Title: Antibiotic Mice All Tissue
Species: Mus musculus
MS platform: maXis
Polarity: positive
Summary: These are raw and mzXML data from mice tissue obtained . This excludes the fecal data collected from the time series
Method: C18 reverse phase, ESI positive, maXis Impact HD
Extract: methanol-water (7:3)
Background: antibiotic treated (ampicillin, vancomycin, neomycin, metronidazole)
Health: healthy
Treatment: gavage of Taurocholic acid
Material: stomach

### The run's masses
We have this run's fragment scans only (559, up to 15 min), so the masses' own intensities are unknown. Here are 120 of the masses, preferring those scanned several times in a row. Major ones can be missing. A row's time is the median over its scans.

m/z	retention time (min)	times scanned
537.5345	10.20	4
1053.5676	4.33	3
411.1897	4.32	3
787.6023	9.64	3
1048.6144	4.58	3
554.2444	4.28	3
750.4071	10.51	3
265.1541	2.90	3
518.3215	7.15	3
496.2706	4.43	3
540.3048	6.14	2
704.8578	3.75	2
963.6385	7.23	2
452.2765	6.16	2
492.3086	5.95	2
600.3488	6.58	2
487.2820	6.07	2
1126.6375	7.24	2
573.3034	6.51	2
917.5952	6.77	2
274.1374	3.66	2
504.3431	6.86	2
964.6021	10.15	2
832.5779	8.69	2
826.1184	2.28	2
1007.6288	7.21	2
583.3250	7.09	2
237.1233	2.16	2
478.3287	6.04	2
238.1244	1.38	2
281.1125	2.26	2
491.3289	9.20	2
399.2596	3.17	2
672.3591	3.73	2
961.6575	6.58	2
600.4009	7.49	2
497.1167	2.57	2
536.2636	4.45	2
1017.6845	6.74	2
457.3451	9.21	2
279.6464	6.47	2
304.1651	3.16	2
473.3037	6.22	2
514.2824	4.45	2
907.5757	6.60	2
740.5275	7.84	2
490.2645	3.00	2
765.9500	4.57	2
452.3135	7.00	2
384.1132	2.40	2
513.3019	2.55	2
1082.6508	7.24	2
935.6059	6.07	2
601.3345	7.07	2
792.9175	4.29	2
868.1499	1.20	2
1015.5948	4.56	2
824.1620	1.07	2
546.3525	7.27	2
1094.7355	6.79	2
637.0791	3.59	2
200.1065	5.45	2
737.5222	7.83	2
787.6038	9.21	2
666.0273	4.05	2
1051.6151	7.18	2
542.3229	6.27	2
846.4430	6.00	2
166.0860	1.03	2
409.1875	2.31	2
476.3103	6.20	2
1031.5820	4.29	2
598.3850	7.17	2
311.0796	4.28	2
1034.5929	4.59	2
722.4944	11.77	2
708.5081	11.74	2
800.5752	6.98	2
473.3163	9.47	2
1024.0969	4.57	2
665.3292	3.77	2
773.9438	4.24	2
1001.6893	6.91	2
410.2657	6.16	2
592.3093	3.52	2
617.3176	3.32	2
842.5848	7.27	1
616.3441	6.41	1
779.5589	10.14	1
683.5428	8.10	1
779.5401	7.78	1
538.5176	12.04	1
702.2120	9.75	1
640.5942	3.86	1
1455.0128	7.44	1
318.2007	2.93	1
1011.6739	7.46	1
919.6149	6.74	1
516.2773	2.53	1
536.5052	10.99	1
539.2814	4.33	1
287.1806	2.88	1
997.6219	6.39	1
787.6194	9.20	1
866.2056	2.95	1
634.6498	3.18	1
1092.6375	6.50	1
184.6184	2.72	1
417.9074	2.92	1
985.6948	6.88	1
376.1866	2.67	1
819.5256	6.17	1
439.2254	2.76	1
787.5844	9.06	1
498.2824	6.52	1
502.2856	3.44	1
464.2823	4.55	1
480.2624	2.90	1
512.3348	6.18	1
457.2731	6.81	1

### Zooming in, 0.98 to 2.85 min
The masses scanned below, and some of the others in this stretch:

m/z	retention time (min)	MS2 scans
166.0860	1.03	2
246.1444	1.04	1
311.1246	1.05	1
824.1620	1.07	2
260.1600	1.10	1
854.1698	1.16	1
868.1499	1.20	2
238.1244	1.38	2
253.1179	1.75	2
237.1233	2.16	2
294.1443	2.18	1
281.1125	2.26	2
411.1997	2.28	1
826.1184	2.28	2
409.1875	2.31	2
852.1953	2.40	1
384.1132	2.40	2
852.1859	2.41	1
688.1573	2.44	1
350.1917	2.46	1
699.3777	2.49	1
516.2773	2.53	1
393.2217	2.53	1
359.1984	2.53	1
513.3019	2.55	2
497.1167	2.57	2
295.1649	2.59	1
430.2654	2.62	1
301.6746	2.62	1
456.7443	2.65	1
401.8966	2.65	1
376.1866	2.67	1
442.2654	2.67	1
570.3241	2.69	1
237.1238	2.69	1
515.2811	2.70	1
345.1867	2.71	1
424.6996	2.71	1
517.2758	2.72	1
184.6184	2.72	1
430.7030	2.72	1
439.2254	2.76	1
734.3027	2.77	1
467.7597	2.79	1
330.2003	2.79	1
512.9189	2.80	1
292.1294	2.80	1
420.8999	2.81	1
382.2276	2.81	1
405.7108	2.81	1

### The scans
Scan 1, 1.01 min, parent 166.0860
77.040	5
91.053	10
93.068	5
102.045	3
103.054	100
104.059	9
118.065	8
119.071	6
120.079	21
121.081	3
Tentatively Phenylalanine, NC(Cc1ccccc1)C(=O)O (C9H11NO2, [M+H]+).
Chance of each structure for C9H11NO2 [M+H]+:
- Phenylalanine, NC(Cc1ccccc1)C(=O)O: 68%
- none of these: 32%
Annotated peaks:
- 77.040 C6H5+
- 91.053 C7H7+
- 103.054 C8H7+
- 118.065 C8H8N+
- 120.079 C8H10N+

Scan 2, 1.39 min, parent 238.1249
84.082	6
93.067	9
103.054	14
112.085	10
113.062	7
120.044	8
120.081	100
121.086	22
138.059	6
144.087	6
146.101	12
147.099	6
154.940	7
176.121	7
Fragments with one fitting formula: 120.081 C8H10N+, 103.054 C8H7+, 84.082 C5H10N+. Often a marker: 120.081 (phenylalanine immonium); isomers are possible. Tentative formulas, best first: C13H20NOS+, score 0.16.

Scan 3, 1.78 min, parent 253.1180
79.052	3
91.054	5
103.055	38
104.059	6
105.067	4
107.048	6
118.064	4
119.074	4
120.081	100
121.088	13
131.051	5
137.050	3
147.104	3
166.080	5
[M+H]+ of C12H16N2O4; probably H-Phe-Ser-OH, NC(Cc1ccccc1)C(=O)NC(CO)C(=O)O or a near isomer. Class: Carboxylic acids and derivatives.
Annotated peaks:
- 91.054 C7H7+
- 103.055 C8H7+
- 107.048 C7H7O+
- 118.064 C8H8N+
- 120.081 C8H10N+

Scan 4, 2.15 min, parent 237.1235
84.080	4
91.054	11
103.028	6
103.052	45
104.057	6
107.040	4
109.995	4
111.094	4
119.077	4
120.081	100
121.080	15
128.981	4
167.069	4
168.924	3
Likely formula C12H16N2O3 ([M+H]+, ion C12H17N2O3+). Class: Carboxylic acids and derivatives. This scan alone may not settle the call.
Annotated peaks:
- 84.080 C5H10N+
- 91.054 C7H7+
- 120.081 C8H10N+

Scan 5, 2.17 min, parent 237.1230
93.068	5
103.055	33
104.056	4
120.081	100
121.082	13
Likely formula C12H16N2O3 ([M+H]+, ion C12H17N2O3+). Class: Carboxylic acids and derivatives.
Annotated peaks:
- 103.055 C8H7+
- 120.081 C8H10N+

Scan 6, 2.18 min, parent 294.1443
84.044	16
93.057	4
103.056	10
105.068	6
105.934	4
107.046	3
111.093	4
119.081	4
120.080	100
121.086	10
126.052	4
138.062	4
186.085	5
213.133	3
Tentatively Gln-Phe, NC(=O)CCC(N)C(=O)NC(Cc1ccccc1)C(=O)O or a related isomer (C14H19N3O4, [M+H]+). Class: Carboxylic acids and derivatives.
Annotated peaks:
- 84.044 C4H6NO+
- 120.080 C8H10N+

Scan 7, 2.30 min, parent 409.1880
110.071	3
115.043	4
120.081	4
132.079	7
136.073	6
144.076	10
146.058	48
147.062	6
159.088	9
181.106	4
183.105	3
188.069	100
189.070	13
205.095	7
The ion is C22H25N4O4+. Class: Indoles and derivatives.
Annotated peaks:
- 144.076 C5H10N3O2+
- 159.088 C5H11N4O2+
- 205.095 C11H13N2O2+

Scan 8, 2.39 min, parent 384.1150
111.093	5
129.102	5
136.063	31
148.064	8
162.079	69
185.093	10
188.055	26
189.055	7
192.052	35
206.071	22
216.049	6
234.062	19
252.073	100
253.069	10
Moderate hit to S-N6-succinyladenosine, O=C(O)CC(Nc1ncnc2c1ncn2C1OC(CO)C(O)C1O)C(=O)O; C14H17N5O8 as [M+H]+. The formula is firmer than the structure. (Purine nucleosides).
Annotated peaks:
- 192.052 C7H6N5O2+
- 206.071 C13H8N3+
- 252.073 C9H10N5O4+

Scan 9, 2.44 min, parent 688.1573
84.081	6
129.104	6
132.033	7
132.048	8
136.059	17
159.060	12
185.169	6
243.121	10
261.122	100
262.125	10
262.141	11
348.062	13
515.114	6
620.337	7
Tentatively 3'-Dephosphocoenzyme A, CC(C)(COP(=O)(O)OP(=O)(O)OCC1OC(n2cnc3c(N)ncnc32)C(O)C1O)C(O)C(=O)NCCC(=O)NCCS (C21H35N7O13P2S, [M+H]+). Class: Purine nucleotides.
Chance of each structure for C21H35N7O13P2S [M+H]+:
- 3'-Dephosphocoenzyme A, CC(C)(COP(=O)(O)OP(=O)(O)OCC1OC(n2cnc3c(N)ncnc32)C(O)C1O)C(O)C(=O)NCCC(=O)NCCS: 58%
- none of these: 42%
Annotated peaks:
- 84.081 C5H10N+
- 132.048 C5H10NOS+

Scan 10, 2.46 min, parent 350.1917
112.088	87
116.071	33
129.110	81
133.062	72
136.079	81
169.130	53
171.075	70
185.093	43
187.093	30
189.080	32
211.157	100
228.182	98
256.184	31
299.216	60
Fragments with one fitting formula: 116.071 C5H10NO2+.

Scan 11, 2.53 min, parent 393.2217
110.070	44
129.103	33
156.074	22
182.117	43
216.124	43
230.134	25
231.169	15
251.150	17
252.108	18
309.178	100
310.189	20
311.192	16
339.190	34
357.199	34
Neutral losses: 2 H2O to 357.199, 3 H2O to 339.190, C6H10O5 to 231.169.

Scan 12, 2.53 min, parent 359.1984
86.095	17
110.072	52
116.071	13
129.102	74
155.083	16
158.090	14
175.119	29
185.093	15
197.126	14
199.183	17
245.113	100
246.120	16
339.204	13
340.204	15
Fragments with one fitting formula: 116.071 C5H10NO2+, 86.095 C5H12N+. Often a marker: 86.095 (leucine or isoleucine immonium); isomers are possible.

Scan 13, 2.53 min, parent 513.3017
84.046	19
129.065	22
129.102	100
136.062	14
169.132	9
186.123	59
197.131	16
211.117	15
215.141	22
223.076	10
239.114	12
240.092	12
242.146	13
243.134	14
Likely formula C23H40N6O7 ([M+H]+, ion C23H41N6O7+). This scan alone may not settle the call.
Chance of each structure for C23H40N6O7 [M+H]+:
- CC(=O)NC(C)C(=O)NCC(=O)NC(CCCCN)C(=O)N1CCCC1C(=O)NC(C(=O)O)C(C)C (in silico): 10%
- none of these: 90%
Annotated peaks:
- 129.065 C5H9N2O2+
- 129.102 C6H13N2O+
- 186.123 C8H16N3O2+
- 197.131 C15H17+
- 223.076 C15H11O2+
- 239.114 C10H15N4O3+
- 240.092 C5H14N5O6+
- 242.146 C6H20N5O5+

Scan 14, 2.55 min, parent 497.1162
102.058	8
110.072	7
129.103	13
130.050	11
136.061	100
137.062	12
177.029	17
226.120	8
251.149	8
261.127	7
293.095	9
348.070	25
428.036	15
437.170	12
Tentatively 2-Amino-3-hydroxy-4-methylbenzoyl-AMP, Cc1ccc(C(=O)OP(=O)(O)OCC2OC(n3cnc4c(N)ncnc43)C(O)C2O)c(N)c1O (C18H21N6O9P, [M+H]+). This scan alone may not settle the call.
Chance of each structure for C18H21N6O9P [M+H]+:
- 2-Amino-3-hydroxy-4-methylbenzoyl-AMP, Cc1ccc(C(=O)OP(=O)(O)OCC2OC(n3cnc4c(N)ncnc43)C(O)C2O)c(N)c1O: 50%
- none of these: 50%
Annotated peaks:
- 130.050 C5H8NO3+
- 251.149 C12H19N4O2+

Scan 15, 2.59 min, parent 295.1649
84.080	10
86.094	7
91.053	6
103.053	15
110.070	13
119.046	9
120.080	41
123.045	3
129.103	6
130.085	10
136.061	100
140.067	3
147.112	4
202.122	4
Likely formula C15H22N2O4 ([M+H]+, ion C15H23N2O4+). Class: Carboxylic acids and derivatives. This scan alone may not settle the call.
Chance of each structure for C15H22N2O4 [M+H]+:
- H-Leu-Tyr-OH, CC(C)CC(N)C(=O)NC(Cc1ccc(O)cc1)C(=O)O: 8%
- 2-(6-aminohexanoylamino)-3-(4-hydroxyphenyl)propanoic acid, NCCCCCC(=O)NC(Cc1ccc(O)cc1)C(=O)O: 6%
- Ile-Tyr, CCC(C)C(N)C(=O)NC(Cc1ccc(O)cc1)C(=O)O: 4%
- none of these: 82%
Annotated peaks:
- 84.080 C5H10N+
- 91.053 C7H7+
- 103.053 C8H7+
- 119.046 C3H7N2O3+
- 120.080 C8H10N+
- 129.103 C6H13N2O+
- 130.085 C6H12NO2+
- 136.061 C4H10NO4+
- 147.112 C6H15N2O2+
- 202.122 C13H16NO+

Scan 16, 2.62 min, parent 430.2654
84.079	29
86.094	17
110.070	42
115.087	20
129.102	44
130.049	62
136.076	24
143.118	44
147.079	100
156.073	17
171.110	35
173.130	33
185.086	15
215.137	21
Likely formula C19H35N5O6 ([M+H]+, ion C19H36N5O6+). This scan alone may not settle the call.
Annotated peaks:
- 84.079 C5H10N+
- 110.070 C5H8N3+
- 115.087 C5H11N2O+
- 129.102 C6H13N2O+
- 130.049 C5H8NO3+
- 136.076 C8H10NO+
- 143.118 C7H15N2O+
- 215.137 C10H19N2O3+

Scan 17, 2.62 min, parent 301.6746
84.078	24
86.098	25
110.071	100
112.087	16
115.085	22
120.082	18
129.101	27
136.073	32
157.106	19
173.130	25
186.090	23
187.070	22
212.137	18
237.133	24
No annotation.

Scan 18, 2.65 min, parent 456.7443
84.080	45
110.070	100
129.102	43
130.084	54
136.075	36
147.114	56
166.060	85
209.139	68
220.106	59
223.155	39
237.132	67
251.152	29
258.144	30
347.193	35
Fragments with one fitting formula: 84.080 C5H10N+. Often a marker: 84.080 (lysine or pipecolate immonium); isomers are possible.

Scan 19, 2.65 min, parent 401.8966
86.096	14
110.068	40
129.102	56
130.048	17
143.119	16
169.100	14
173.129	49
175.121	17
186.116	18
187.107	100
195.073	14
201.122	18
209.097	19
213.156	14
Fragments with one fitting formula: 86.096 C5H12N+.

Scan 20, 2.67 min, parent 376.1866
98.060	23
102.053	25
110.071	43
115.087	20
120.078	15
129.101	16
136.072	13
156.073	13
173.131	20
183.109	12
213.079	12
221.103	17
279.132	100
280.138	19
Fragments with one fitting formula: 115.087 C5H11N2O+, 102.053 C4H8NO2+.

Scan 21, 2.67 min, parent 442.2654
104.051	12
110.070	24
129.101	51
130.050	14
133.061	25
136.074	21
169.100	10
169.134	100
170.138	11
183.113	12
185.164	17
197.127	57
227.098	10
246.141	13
Fragments with one fitting formula: 130.050 C5H8NO3+.

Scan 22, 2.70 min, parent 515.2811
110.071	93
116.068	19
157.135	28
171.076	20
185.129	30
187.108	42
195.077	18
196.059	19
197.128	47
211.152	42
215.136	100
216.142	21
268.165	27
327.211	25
Best ion formula, uncertain: C25H40N4NaO6+. The call may need more than this one scan.
Annotated peaks:
- 110.071 C5H8N3+
- 157.135 C8H17N2O+
- 171.076 C7H11N2O3+
- 197.128 C10H17N2O2+
- 211.152 C8H20N4NaO+
- 215.136 C8H20N2NaO3+
- 327.211 C16H32NaO5+

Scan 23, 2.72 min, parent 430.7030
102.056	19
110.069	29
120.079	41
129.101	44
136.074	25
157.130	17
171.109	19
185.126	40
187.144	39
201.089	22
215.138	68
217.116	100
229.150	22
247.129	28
Fragments with one fitting formula: 102.056 C4H8NO2+.

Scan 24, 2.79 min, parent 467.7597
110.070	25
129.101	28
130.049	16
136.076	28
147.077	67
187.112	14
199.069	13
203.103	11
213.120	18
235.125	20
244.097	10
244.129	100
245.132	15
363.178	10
No confident match or formula.

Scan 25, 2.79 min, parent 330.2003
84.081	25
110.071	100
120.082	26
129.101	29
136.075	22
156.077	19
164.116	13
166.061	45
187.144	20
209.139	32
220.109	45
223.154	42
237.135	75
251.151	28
Best ion formula, uncertain: C15H28N3O5+. The call may need more than this one scan.
Annotated peaks:
- 84.081 C5H10N+
- 110.071 C5H8N3+
- 129.101 C6H13N2O+
- 136.075 C8H10NO+
- 156.077 C6H10N3O2+
- 166.061 C7H8N3O2+
- 187.144 C9H19N2O2+
- 209.139 C9H21O5+
- 223.154 C10H23O5+

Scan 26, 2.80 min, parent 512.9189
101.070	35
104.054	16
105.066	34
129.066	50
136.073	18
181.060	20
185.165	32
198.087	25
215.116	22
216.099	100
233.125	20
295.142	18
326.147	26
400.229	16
Fragments with one fitting formula: 101.070 C4H9N2O+.

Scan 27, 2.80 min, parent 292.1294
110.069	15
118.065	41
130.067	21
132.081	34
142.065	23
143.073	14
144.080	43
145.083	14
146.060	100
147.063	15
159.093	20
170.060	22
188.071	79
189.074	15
Tentatively NC(CO)C(=O)NC(Cc1c[nH]c2ccccc12)C(=O)O or a related isomer (C14H17N3O4, [M+H]+). Class: Carboxylic acids and derivatives.
Annotated peaks:
- 118.065 C8H8N+
- 132.081 C9H10N+
- 142.065 C10H8N+
- 144.080 C10H10N+
- 146.060 C9H8NO+
- 170.060 C11H8NO+
- 188.071 C11H10NO2+

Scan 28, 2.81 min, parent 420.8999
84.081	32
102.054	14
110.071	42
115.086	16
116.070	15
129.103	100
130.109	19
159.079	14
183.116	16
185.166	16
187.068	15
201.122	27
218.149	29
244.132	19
Fragments with one fitting formula: 129.103 C6H13N2O+, 116.070 C5H10NO2+, 115.086 C5H11N2O+, 102.054 C4H8NO2+, 84.081 C5H10N+. Often a marker: 84.081 (lysine or pipecolate immonium); isomers are possible.

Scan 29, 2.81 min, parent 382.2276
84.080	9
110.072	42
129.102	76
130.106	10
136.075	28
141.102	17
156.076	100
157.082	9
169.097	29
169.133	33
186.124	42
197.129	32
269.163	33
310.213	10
Fragments with one fitting formula: 84.080 C5H10N+.

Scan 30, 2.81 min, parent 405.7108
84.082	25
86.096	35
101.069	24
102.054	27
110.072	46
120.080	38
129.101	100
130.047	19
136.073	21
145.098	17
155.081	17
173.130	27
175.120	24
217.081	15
Fragments with one fitting formula: 102.054 C4H8NO2+, 86.096 C5H12N+. Often a marker: 86.096 (leucine or isoleucine immonium); isomers are possible.

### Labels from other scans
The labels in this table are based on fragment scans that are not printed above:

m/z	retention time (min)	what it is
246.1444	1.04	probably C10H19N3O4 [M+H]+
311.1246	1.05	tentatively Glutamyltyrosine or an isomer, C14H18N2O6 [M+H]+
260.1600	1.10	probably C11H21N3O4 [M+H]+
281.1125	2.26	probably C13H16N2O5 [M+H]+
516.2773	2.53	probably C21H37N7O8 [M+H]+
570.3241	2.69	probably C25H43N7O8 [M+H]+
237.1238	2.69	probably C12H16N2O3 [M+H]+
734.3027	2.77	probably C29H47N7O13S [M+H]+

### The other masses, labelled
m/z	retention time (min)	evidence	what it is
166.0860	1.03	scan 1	tentatively Phenylalanine, C9H11NO2 [M+H]+
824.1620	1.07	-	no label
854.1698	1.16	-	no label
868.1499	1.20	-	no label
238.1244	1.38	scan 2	no label
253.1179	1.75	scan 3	likely H-Phe-Ser-OH or an isomer, C12H16N2O4 [M+H]+
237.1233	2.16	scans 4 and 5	probably C12H16N2O3 [M+H]+
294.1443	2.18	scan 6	tentatively Gln-Phe or an isomer, C14H19N3O4 [M+H]+
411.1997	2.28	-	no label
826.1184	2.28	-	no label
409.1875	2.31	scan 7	C22H25N4O4+
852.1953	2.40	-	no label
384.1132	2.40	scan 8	tentatively S-N6-succinyladenosine or an isomer, C14H17N5O8 [M+H]+
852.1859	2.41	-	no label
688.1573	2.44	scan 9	tentatively 3'-Dephosphocoenzyme A, C21H35N7O13P2S [M+H]+
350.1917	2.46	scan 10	no label
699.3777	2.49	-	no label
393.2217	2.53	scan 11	no label
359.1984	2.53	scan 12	no label
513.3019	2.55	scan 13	probably C23H40N6O7 [M+H]+
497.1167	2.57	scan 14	tentatively 2-Amino-3-hydroxy-4-methylbenzoyl-AMP, C18H21N6O9P [M+H]+
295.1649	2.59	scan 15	probably C15H22N2O4 [M+H]+
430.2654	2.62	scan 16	probably C19H35N5O6 [M+H]+
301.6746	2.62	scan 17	no label
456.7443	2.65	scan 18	no label
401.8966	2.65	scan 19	no label
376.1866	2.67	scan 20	no label
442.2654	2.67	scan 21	no label
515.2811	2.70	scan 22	tentatively C25H40N4NaO6+
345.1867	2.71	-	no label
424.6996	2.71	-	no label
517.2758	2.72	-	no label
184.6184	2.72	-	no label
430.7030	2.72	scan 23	no label
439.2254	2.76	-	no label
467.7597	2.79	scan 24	no label
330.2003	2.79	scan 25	tentatively C15H28N3O5+
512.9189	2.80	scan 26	no label
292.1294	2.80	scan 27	tentatively NC(CO)C(=O)NC(Cc1c[nH]c2ccccc12)C(=O)O or an isomer, C14H17N3O4 [M+H]+
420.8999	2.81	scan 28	no label
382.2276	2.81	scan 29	no label
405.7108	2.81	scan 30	no label